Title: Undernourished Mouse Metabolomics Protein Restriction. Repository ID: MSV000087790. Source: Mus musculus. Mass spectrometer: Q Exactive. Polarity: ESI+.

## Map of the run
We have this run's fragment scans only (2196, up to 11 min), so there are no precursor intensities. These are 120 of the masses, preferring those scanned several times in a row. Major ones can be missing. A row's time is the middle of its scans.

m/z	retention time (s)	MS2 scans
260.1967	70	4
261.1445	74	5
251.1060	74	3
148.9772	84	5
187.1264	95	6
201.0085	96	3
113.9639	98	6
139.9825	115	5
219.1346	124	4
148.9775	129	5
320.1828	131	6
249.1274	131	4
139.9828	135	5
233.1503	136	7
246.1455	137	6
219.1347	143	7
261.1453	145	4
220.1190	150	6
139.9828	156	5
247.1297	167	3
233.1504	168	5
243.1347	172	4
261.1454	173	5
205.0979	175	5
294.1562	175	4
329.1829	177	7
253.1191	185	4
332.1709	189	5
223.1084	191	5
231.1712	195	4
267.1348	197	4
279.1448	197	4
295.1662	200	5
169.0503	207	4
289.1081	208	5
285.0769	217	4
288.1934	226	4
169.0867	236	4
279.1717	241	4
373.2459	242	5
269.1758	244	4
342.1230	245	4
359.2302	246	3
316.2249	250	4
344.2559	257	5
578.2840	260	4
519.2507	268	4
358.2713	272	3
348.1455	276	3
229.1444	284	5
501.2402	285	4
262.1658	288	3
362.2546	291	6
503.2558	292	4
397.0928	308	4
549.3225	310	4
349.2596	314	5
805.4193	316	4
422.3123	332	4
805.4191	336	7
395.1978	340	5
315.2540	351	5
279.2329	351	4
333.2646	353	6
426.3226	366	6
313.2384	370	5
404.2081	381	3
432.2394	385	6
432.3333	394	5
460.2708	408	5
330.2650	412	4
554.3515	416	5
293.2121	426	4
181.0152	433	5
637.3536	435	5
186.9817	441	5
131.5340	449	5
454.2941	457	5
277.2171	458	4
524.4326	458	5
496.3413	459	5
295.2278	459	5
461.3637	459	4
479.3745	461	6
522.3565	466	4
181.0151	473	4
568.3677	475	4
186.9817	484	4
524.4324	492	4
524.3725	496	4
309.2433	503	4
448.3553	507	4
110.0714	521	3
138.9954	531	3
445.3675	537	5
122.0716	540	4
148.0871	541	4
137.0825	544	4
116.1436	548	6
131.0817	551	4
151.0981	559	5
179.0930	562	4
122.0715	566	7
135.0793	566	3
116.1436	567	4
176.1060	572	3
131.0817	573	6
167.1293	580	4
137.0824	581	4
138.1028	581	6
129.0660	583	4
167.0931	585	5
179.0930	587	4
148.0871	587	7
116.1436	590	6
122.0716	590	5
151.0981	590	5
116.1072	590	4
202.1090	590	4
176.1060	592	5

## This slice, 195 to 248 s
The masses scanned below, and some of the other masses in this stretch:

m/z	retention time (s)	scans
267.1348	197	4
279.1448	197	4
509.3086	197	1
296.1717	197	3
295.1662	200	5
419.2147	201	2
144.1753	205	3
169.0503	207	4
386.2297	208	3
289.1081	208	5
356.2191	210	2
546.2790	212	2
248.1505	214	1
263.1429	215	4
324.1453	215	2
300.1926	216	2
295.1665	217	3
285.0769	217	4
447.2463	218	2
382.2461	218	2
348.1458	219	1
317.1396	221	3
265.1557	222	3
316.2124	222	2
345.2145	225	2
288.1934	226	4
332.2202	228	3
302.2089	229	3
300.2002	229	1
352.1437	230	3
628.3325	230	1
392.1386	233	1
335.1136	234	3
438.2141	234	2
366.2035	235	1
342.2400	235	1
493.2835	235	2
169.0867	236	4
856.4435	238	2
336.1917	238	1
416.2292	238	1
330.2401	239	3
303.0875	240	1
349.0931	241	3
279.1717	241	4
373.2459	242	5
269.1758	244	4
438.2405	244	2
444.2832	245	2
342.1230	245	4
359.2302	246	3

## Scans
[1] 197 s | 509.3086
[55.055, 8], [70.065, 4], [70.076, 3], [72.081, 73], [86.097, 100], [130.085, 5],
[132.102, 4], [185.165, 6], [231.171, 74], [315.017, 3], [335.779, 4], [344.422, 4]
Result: Formula candidates: C23H45N2O10+ 0.39. By mass alone: 86.097 C5H12N+, 72.081 C4H10N+, 55.055 C4H7+. Often a marker: 86.097 (leucine or isoleucine immonium); isomers are possible.

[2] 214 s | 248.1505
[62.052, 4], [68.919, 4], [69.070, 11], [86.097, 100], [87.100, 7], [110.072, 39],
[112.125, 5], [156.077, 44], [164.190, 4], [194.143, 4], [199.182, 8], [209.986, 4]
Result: Neutral losses: C6H10O5 to 86.097. By mass alone: 110.072 C5H8N3+, 86.097 C5H12N+, 69.070 C5H9+. Often a marker: 110.072 (histidine immonium), 86.097 (leucine or isoleucine immonium); isomers are possible.

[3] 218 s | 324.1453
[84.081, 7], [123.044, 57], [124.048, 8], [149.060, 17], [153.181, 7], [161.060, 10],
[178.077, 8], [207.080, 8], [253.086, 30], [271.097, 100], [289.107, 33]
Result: Ion formula C16H22NO6+; adduct and structure open. Estimated probability 0.97.
Annotated peaks:
  m/z 123.044 C7H7O2+
  m/z 149.060 C9H9O2+
  m/z 161.060 C10H9O2+
  m/z 207.080 C15H11O+
  m/z 253.086 C16H13O3+
  m/z 271.097 C16H15O4+ (2 H2O + NH3 lost)
  m/z 289.107 C16H17O5+ (H2O + NH3 lost)

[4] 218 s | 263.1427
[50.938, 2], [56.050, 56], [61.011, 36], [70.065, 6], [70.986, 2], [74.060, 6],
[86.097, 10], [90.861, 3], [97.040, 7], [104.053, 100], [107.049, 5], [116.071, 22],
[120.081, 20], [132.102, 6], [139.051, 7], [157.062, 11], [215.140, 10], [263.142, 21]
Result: Ion C11H23N2O3S+, likely [M+H]+ of C11H22N2O3S; structure open. Estimated probability 0.97. Class: Carboxylic acids and derivatives.
Annotated peaks:
  m/z 56.050 C3H6N+
  m/z 61.011 C2H5S+
  m/z 70.065 C4H8N+
  m/z 74.060 C3H8NO+
  m/z 86.097 C5H12N+
  m/z 97.040 C4H5N2O+
  m/z 104.053 C4H10NS+
  m/z 107.049 C7H7O+
  m/z 116.071 C5H10NO2+
  m/z 120.081 C8H10N+
  m/z 132.102 C6H14NO2+
  m/z 139.051 C6H7N2O2+
  m/z 157.062 C6H9N2O3+
  m/z 215.140 C10H19N2O3+ (CH4S lost)
  m/z 263.142 C11H23N2O3S+ precursor

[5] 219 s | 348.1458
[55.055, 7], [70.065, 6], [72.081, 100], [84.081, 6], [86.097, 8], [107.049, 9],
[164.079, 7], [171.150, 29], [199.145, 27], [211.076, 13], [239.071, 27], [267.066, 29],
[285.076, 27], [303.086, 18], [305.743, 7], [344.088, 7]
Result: Neutral losses: C2H7N to 303.086. By mass alone: 171.150 C9H19N2O+, 107.049 C7H7O+, 86.097 C5H12N+, 84.081 C5H10N+, 72.081 C4H10N+, 70.065 C4H8N+, 55.055 C4H7+.

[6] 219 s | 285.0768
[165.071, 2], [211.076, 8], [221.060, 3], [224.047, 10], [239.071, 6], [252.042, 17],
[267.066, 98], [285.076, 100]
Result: Ion formula C16H13O5+; adduct and structure open. Estimated probability 1.00.
Annotated peaks:
  m/z 211.076 C14H11O2+ (C2H2O3 lost)
  m/z 224.047 C14H8O3+•
  m/z 239.071 C15H11O3+ (CH2O2 lost)
  m/z 252.042 C15H8O4+•
  m/z 267.066 C16H11O4+ (H2O lost)
  m/z 285.076 C16H13O5+ precursor

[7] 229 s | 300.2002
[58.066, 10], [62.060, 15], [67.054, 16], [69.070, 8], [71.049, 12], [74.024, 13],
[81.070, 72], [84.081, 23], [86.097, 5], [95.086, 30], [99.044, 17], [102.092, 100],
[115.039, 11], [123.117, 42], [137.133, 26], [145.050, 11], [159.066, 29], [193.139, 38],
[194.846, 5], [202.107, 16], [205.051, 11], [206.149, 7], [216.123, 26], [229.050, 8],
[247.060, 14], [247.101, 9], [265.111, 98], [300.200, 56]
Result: By mass alone: 137.133 C10H17+, 123.117 C9H15+, 102.092 C5H12NO+, 99.044 C5H7O2+, 95.086 C7H11+, 84.081 C5H10N+, 81.070 C6H9+, 74.024 C2H4NO2+, 71.049 C4H7O+, 69.070 C5H9+, 67.054 C5H7+, 62.060 C2H8NO+, 58.066 C3H8N+. Often a marker: 84.081 (lysine or pipecolate immonium); isomers are possible.

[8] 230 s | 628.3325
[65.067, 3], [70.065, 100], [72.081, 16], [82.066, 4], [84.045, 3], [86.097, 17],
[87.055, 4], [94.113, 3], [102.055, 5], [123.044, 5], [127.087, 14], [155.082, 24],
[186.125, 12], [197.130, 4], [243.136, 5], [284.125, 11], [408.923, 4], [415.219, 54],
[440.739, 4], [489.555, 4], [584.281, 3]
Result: Ion C27H46N7O10+, likely [M+H]+ of C27H45N7O10; structure open. Estimated probability 0.90. Class: Carboxylic acids and derivatives.
Annotated peaks:
  m/z 70.065 C4H8N+
  m/z 72.081 C4H10N+
  m/z 86.097 C5H12N+
  m/z 87.055 C3H7N2O+
  m/z 102.055 C4H8NO2+
  m/z 123.044 C7H7O2+
  m/z 127.087 C6H11N2O+
  m/z 155.082 C7H11N2O2+
  m/z 186.125 C8H16N3O2+
  m/z 243.136 C12H15N6+
  m/z 415.219 C18H31N4O7+

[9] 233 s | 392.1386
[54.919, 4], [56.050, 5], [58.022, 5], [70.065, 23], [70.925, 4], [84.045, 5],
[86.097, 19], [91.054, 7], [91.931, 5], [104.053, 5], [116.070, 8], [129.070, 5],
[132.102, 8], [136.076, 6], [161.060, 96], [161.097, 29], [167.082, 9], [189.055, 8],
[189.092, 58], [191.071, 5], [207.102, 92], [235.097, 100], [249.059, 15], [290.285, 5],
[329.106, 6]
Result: Ion formula probably C16H26NO8S+. Estimated probability 0.69.
Annotated peaks:
  m/z 91.054 C7H7+
  m/z 129.070 C10H9+
  m/z 161.060 C10H9O2+
  m/z 161.097 C11H13O+
  m/z 189.055 C11H9O3+
  m/z 189.092 C12H13O2+
  m/z 191.071 C11H11O3+
  m/z 207.102 C12H15O3+
  m/z 235.097 C13H15O4+
  m/z 249.059 C13H13O3S+
  m/z 329.106 C15H21O6S+ (CH5NO2 lost)

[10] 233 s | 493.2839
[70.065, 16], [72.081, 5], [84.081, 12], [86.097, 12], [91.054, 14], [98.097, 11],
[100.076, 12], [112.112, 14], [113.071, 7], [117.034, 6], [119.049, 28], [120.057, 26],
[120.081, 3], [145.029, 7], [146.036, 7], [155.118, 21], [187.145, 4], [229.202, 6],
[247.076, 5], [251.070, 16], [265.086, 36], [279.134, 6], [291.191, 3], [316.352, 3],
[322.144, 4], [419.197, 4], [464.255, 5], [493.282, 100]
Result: Ion C28H37N4O4+, likely [M+H]+ of C28H36N4O4; structure open. Estimated probability 0.74.
Chance of each structure for C28H36N4O4 [M+H]+:
  O=C1C2c3cc(ccc3OC2c2ccc(O)cc2)C2CC(O)=NCCCN1CCCCNCCCN2 (24%)
  O=C1CC2NCCCNCCCCN(CCCN1)C(=O)C=Cc1ccc(O)c(c1)Oc1ccc2cc1 (20%)
  O=C1CC2NCCCNCCCCN(CCCN1)C(=O)C1c3c(cccc32)OC1c1ccc(O)cc1 (6%)
  O=C1CC2NCCCCNCCCN(CCCN1)C(=O)C1c3cc2ccc3OC1c1ccc(O)cc1 (3%)
  none of these (47%)
Annotated peaks:
  m/z 70.065 C4H8N+
  m/z 72.081 C4H10N+
  m/z 84.081 C5H10N+
  m/z 86.097 C5H12N+
  m/z 91.054 C7H7+
  m/z 98.097 C6H12N+
  m/z 100.076 C5H10NO+
  m/z 112.112 C7H14N+
  m/z 113.071 C5H9N2O+
  m/z 117.034 C8H5O+
  m/z 119.049 C8H7O+
  m/z 120.057 C8H8O+•
  m/z 120.081 C8H10N+
  m/z 145.029 C9H5O2+
  m/z 146.036 C9H6O2+•
  m/z 155.118 C8H15N2O+
  m/z 187.145 C9H19N2O2+
  m/z 229.202 C11H25N4O+
  m/z 247.076 C17H11O2+
  m/z 251.070 C16H11O3+
  m/z 265.086 C17H13O3+
  m/z 279.134 C14H19N2O4+
  m/z 322.144 C20H20NO3+
  m/z 419.197 C25H27N2O4+ (C3H10N2 lost)
  m/z 464.255 C27H34N3O4+ (CH3N lost)
  m/z 493.282 C28H37N4O4+ precursor

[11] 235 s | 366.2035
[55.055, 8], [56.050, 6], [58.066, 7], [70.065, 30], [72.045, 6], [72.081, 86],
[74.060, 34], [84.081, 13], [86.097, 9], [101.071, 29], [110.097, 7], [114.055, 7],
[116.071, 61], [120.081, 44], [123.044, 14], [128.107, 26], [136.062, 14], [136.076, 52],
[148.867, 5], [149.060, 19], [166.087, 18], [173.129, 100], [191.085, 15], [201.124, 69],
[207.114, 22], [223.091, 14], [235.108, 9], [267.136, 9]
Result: Ion C18H28N3O5+, likely [M+H]+ of C18H27N3O5; structure open. Estimated probability 0.97.
Chance of each structure for C18H27N3O5 [M+H]+:
  Val-Thr-Phe, CC(C)C(N)C(=O)NC(C(=O)NC(Cc1ccccc1)C(=O)O)C(C)O (26%)
  Thr-Val-Phe, CC(C)C(NC(=O)C(N)C(C)O)C(=O)NC(Cc1ccccc1)C(=O)O (8%)
  none of these (66%)
Annotated peaks:
  m/z 55.055 C4H7+
  m/z 56.050 C3H6N+
  m/z 58.066 C3H8N+
  m/z 70.065 C4H8N+
  m/z 72.045 C3H6NO+
  m/z 72.081 C4H10N+
  m/z 74.060 C3H8NO+
  m/z 84.081 C5H10N+
  m/z 86.097 C5H12N+
  m/z 101.071 C4H9N2O+
  m/z 110.097 C7H12N+
  m/z 114.055 C5H8NO2+
  m/z 116.071 C5H10NO2+
  m/z 120.081 C8H10N+
  m/z 123.044 C7H7O2+
  m/z 128.107 C7H14NO+
  m/z 136.076 C8H10NO+
  m/z 149.060 C9H9O2+
  m/z 166.087 C9H12NO2+
  m/z 173.129 C8H17N2O2+
  m/z 191.085 C15H11+
  m/z 201.124 C9H17N2O3+
  m/z 207.114 C11H15N2O2+
  m/z 235.108 C12H15N2O3+

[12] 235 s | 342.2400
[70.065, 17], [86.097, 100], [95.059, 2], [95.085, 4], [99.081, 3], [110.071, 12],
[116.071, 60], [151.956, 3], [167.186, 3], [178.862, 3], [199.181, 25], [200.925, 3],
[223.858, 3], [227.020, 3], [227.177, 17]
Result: Tentatively Ile-Ile-Pro, CCC(C)C(N)C(=O)NC(C(=O)N1CCCC1C(=O)O)C(C)CC or a related isomer (C17H31N3O4, [M+H]+). Estimated probability 0.52. Class: Carboxylic acids and derivatives.
Chance of each structure for C17H31N3O4 [M+H]+:
  Ile-Ile-Pro, CCC(C)C(N)C(=O)NC(C(=O)N1CCCC1C(=O)O)C(C)CC (25%)
  Ile-Leu-Pro, CCC(C)C(N)C(=O)NC(CC(C)C)C(=O)N1CCCC1C(=O)O (8%)
  Leu-Ile-Pro, CCC(C)C(NC(=O)C(N)CC(C)C)C(=O)N1CCCC1C(=O)O (5%)
  Leu-Leu-Pro, CC(C)CC(N)C(=O)NC(CC(C)C)C(=O)N1CCCC1C(=O)O (5%)
  none of these (57%)
Annotated peaks:
  m/z 70.065 C4H8N+
  m/z 86.097 C5H12N+
  m/z 110.071 C5H8N3+
  m/z 116.071 C5H10NO2+
  m/z 199.181 C11H23N2O+
  m/z 227.177 C12H23N2O2+

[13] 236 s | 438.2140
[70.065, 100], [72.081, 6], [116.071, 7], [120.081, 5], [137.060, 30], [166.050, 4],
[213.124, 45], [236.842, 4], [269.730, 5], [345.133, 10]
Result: By mass alone: 137.060 C8H9O2+, 116.071 C5H10NO2+, 72.081 C4H10N+, 70.065 C4H8N+. Often a marker: 70.065 (proline immonium); isomers are possible.

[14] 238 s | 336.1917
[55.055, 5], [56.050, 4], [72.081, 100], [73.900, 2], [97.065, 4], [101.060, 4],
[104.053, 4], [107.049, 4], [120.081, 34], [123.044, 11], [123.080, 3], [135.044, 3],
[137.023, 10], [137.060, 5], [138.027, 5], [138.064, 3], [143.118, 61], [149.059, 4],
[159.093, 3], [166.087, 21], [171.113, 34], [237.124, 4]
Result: Tentatively Ala-Val-Phe, CC(N)C(=O)NC(C(=O)NC(Cc1ccccc1)C(=O)O)C(C)C or a related isomer (C17H25N3O4, [M+H]+). Estimated probability 0.53.
Chance of each structure for C17H25N3O4 [M+H]+:
  Ala-Val-Phe, CC(N)C(=O)NC(C(=O)NC(Cc1ccccc1)C(=O)O)C(C)C (25%)
  Val-Ala-Phe, CC(NC(=O)C(N)C(C)C)C(=O)NC(Cc1ccccc1)C(=O)O (7%)
  none of these (68%)
Annotated peaks:
  m/z 55.055 C4H7+
  m/z 72.081 C4H10N+
  m/z 107.049 C7H7O+
  m/z 120.081 C8H10N+
  m/z 123.044 C7H7O2+
  m/z 137.023 C7H5O3+
  m/z 137.060 C8H9O2+
  m/z 143.118 C7H15N2O+
  m/z 166.087 C9H12NO2+
  m/z 171.113 C8H15N2O2+
  m/z 237.124 C12H17N2O3+ (C5H9NO lost)

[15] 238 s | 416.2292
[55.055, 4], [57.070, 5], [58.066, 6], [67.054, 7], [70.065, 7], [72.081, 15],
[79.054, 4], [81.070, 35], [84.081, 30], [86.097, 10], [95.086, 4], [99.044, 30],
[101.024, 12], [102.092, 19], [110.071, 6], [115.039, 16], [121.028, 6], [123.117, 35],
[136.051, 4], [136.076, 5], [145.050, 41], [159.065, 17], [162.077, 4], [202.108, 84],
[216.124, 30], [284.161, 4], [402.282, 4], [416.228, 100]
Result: Ion C20H34NO8+, likely [M+H]+ of C20H33NO8; structure open. Estimated probability 0.79.
Chance of each structure for C20H33NO8 [M+H]+:
  COC(=O)CCC(=O)OC1CC(C)(C)N(CCOC(=O)CCC(=O)O)C(C)(C)C1 (in silico) (18%)
  none of these (82%)
Annotated peaks:
  m/z 55.055 C4H7+
  m/z 57.070 C4H9+
  m/z 58.066 C3H8N+
  m/z 67.054 C5H7+
  m/z 70.065 C4H8N+
  m/z 72.081 C4H10N+
  m/z 79.054 C6H7+
  m/z 81.070 C6H9+
  m/z 84.081 C5H10N+
  m/z 86.097 C5H12N+
  m/z 95.086 C7H11+
  m/z 99.044 C5H7O2+
  m/z 101.024 C4H5O3+
  m/z 102.092 C5H12NO+
  m/z 115.039 C5H7O3+
  m/z 121.028 C7H5O2+
  m/z 123.117 C9H15+
  m/z 136.076 C8H10NO+
  m/z 145.050 C6H9O4+
  m/z 159.065 C7H11O4+
  m/z 162.077 C6H12NO4+
  m/z 202.108 C9H16NO4+
  m/z 216.124 C10H18NO4+
  m/z 416.228 C20H34NO8+ precursor

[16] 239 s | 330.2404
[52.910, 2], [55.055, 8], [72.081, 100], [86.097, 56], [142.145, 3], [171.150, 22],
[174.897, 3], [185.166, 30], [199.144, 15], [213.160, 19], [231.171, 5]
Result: Tentatively Val-Val-Ile, CCC(C)C(NC(=O)C(NC(=O)C(N)C(C)C)C(C)C)C(=O)O or a related isomer (C16H31N3O4, [M+H]+). Estimated probability 0.53.
Chance of each structure for C16H31N3O4 [M+H]+:
  Val-Val-Ile, CCC(C)C(NC(=O)C(NC(=O)C(N)C(C)C)C(C)C)C(=O)O (21%)
  Val-Ile-Val, CCC(C)C(NC(=O)C(N)C(C)C)C(=O)NC(C(=O)O)C(C)C (13%)
  none of these (66%)
Annotated peaks:
  m/z 55.055 C4H7+
  m/z 72.081 C4H10N+
  m/z 86.097 C5H12N+
  m/z 171.150 C9H19N2O+
  m/z 185.166 C10H21N2O+
  m/z 199.144 C10H19N2O2+
  m/z 213.160 C11H21N2O2+
  m/z 231.171 C11H23N2O3+ (C5H9NO lost)

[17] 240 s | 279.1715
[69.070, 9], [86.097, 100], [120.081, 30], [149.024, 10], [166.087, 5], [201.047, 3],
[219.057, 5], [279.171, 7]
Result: Tentatively H-Leu-Phe-OH, CC(C)CC(N)C(=O)NC(Cc1ccccc1)C(=O)O or a related isomer (C15H22N2O3, [M+H]+). Estimated probability 0.52. Class: Carboxylic acids and derivatives.
Annotated peaks:
  m/z 69.070 C5H9+
  m/z 86.097 C5H12N+
  m/z 120.081 C8H10N+
  m/z 149.024 C8H5O3+
  m/z 166.087 C9H12NO2+
  m/z 279.171 C15H23N2O3+ precursor

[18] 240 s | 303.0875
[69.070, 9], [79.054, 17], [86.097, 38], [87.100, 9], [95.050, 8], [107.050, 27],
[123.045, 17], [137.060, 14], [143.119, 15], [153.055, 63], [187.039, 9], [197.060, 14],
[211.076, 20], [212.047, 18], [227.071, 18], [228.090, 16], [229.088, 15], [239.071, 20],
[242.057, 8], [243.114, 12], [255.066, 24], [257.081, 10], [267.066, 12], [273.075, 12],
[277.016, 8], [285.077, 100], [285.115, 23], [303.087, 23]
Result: Formula candidates: C8H21N2O6P2+ 0.25. Neutral losses: H2O to 285.077, 2 H2O to 267.066, CH2O2 + H2O to 239.071. By mass alone: 153.055 C8H9O3+, 143.119 C7H15N2O+, 123.045 C7H7O2+, 107.050 C7H7O+, 95.050 C6H7O+, 86.097 C5H12N+, 79.054 C6H7+, 69.070 C5H9+. Often a marker: 86.097 (leucine or isoleucine immonium); isomers are possible.

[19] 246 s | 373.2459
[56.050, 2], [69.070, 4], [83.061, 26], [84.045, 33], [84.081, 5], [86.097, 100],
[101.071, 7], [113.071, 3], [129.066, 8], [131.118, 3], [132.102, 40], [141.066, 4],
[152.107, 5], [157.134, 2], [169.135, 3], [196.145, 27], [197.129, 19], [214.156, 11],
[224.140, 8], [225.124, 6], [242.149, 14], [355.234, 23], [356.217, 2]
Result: Ion C17H33N4O5+, likely [M+H]+ of C17H32N4O5; structure open. Estimated probability 0.99.
Chance of each structure for C17H32N4O5 [M+H]+:
  Gln-Ile-Leu, CCC(C)C(NC(=O)C(N)CCC(N)=O)C(=O)NC(CC(C)C)C(=O)O (8%)
  Gln-Leu-Ile, CCC(C)C(NC(=O)C(CC(C)C)NC(=O)C(N)CCC(N)=O)C(=O)O (5%)
  Gln-Leu-Leu, CC(C)CC(NC(=O)C(CC(C)C)NC(=O)C(N)CCC(N)=O)C(=O)O (5%)
  none of these (82%)
Annotated peaks:
  m/z 83.061 C4H7N2+
  m/z 84.045 C4H6NO+
  m/z 84.081 C5H10N+
  m/z 86.097 C5H12N+
  m/z 101.071 C4H9N2O+
  m/z 129.066 C5H9N2O2+
  m/z 132.102 C6H14NO2+
  m/z 141.066 C6H9N2O2+
  m/z 152.107 C9H14NO+
  m/z 196.145 C10H18N3O+
  m/z 197.129 C10H17N2O2+
  m/z 214.156 C10H20N3O2+
  m/z 224.140 C11H18N3O2+
  m/z 225.124 C11H17N2O3+
  m/z 355.234 C17H31N4O4+ (H2O lost)

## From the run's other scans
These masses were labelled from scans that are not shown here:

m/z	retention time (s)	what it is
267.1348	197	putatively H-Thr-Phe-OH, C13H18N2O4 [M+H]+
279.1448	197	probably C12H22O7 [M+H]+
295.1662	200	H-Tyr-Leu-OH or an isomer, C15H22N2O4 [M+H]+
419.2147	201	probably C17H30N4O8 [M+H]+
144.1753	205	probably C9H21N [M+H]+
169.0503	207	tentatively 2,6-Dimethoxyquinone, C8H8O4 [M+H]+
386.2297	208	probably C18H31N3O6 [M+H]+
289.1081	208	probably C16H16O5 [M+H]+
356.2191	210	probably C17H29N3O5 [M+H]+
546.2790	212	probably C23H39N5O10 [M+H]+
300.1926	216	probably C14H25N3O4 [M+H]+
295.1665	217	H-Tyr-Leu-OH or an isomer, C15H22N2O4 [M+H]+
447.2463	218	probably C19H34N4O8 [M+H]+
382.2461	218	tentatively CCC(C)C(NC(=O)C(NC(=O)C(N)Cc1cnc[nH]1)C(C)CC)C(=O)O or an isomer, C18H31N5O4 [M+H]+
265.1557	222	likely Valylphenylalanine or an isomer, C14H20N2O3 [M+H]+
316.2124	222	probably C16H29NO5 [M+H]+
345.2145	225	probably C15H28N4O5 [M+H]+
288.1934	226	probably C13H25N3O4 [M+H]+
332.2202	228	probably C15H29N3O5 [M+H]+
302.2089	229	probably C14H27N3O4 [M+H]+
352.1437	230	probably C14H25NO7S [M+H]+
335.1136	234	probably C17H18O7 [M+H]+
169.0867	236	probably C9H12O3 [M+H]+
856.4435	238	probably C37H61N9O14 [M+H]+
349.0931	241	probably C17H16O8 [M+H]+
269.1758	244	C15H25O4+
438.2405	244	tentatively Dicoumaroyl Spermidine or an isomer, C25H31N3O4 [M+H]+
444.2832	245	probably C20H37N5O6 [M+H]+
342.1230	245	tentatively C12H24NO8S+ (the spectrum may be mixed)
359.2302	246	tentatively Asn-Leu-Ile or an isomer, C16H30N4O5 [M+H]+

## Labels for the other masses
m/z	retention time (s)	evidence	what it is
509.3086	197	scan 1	unlabelled
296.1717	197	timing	probably [M+NH4]+ of the molecule that gives 279.1448 (C12H22O7)
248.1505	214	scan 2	unlabelled
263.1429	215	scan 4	probably C11H22N2O3S [M+H]+
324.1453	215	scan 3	C16H22NO6+
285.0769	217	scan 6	C16H13O5+
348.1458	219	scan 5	unlabelled
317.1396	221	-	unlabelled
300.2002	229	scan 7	unlabelled
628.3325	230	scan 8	probably C27H45N7O10 [M+H]+
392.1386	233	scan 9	tentatively C16H26NO8S+
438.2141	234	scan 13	unlabelled
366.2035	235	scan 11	probably C18H27N3O5 [M+H]+
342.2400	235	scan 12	tentatively Ile-Ile-Pro or an isomer, C17H31N3O4 [M+H]+
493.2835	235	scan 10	probably C28H36N4O4 [M+H]+
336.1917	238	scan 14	tentatively Ala-Val-Phe or an isomer, C17H25N3O4 [M+H]+
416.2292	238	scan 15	probably C20H33NO8 [M+H]+
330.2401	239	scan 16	tentatively Val-Val-Ile or an isomer, C16H31N3O4 [M+H]+
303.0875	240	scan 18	unlabelled
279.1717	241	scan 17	tentatively H-Leu-Phe-OH or an isomer, C15H22N2O3 [M+H]+
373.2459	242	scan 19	probably C17H32N4O5 [M+H]+

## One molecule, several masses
- At 197 s, 2 masses probably come from one molecule, C12H22O7: 279.1448 [M+H]+ and 296.1717 [M+NH4]+.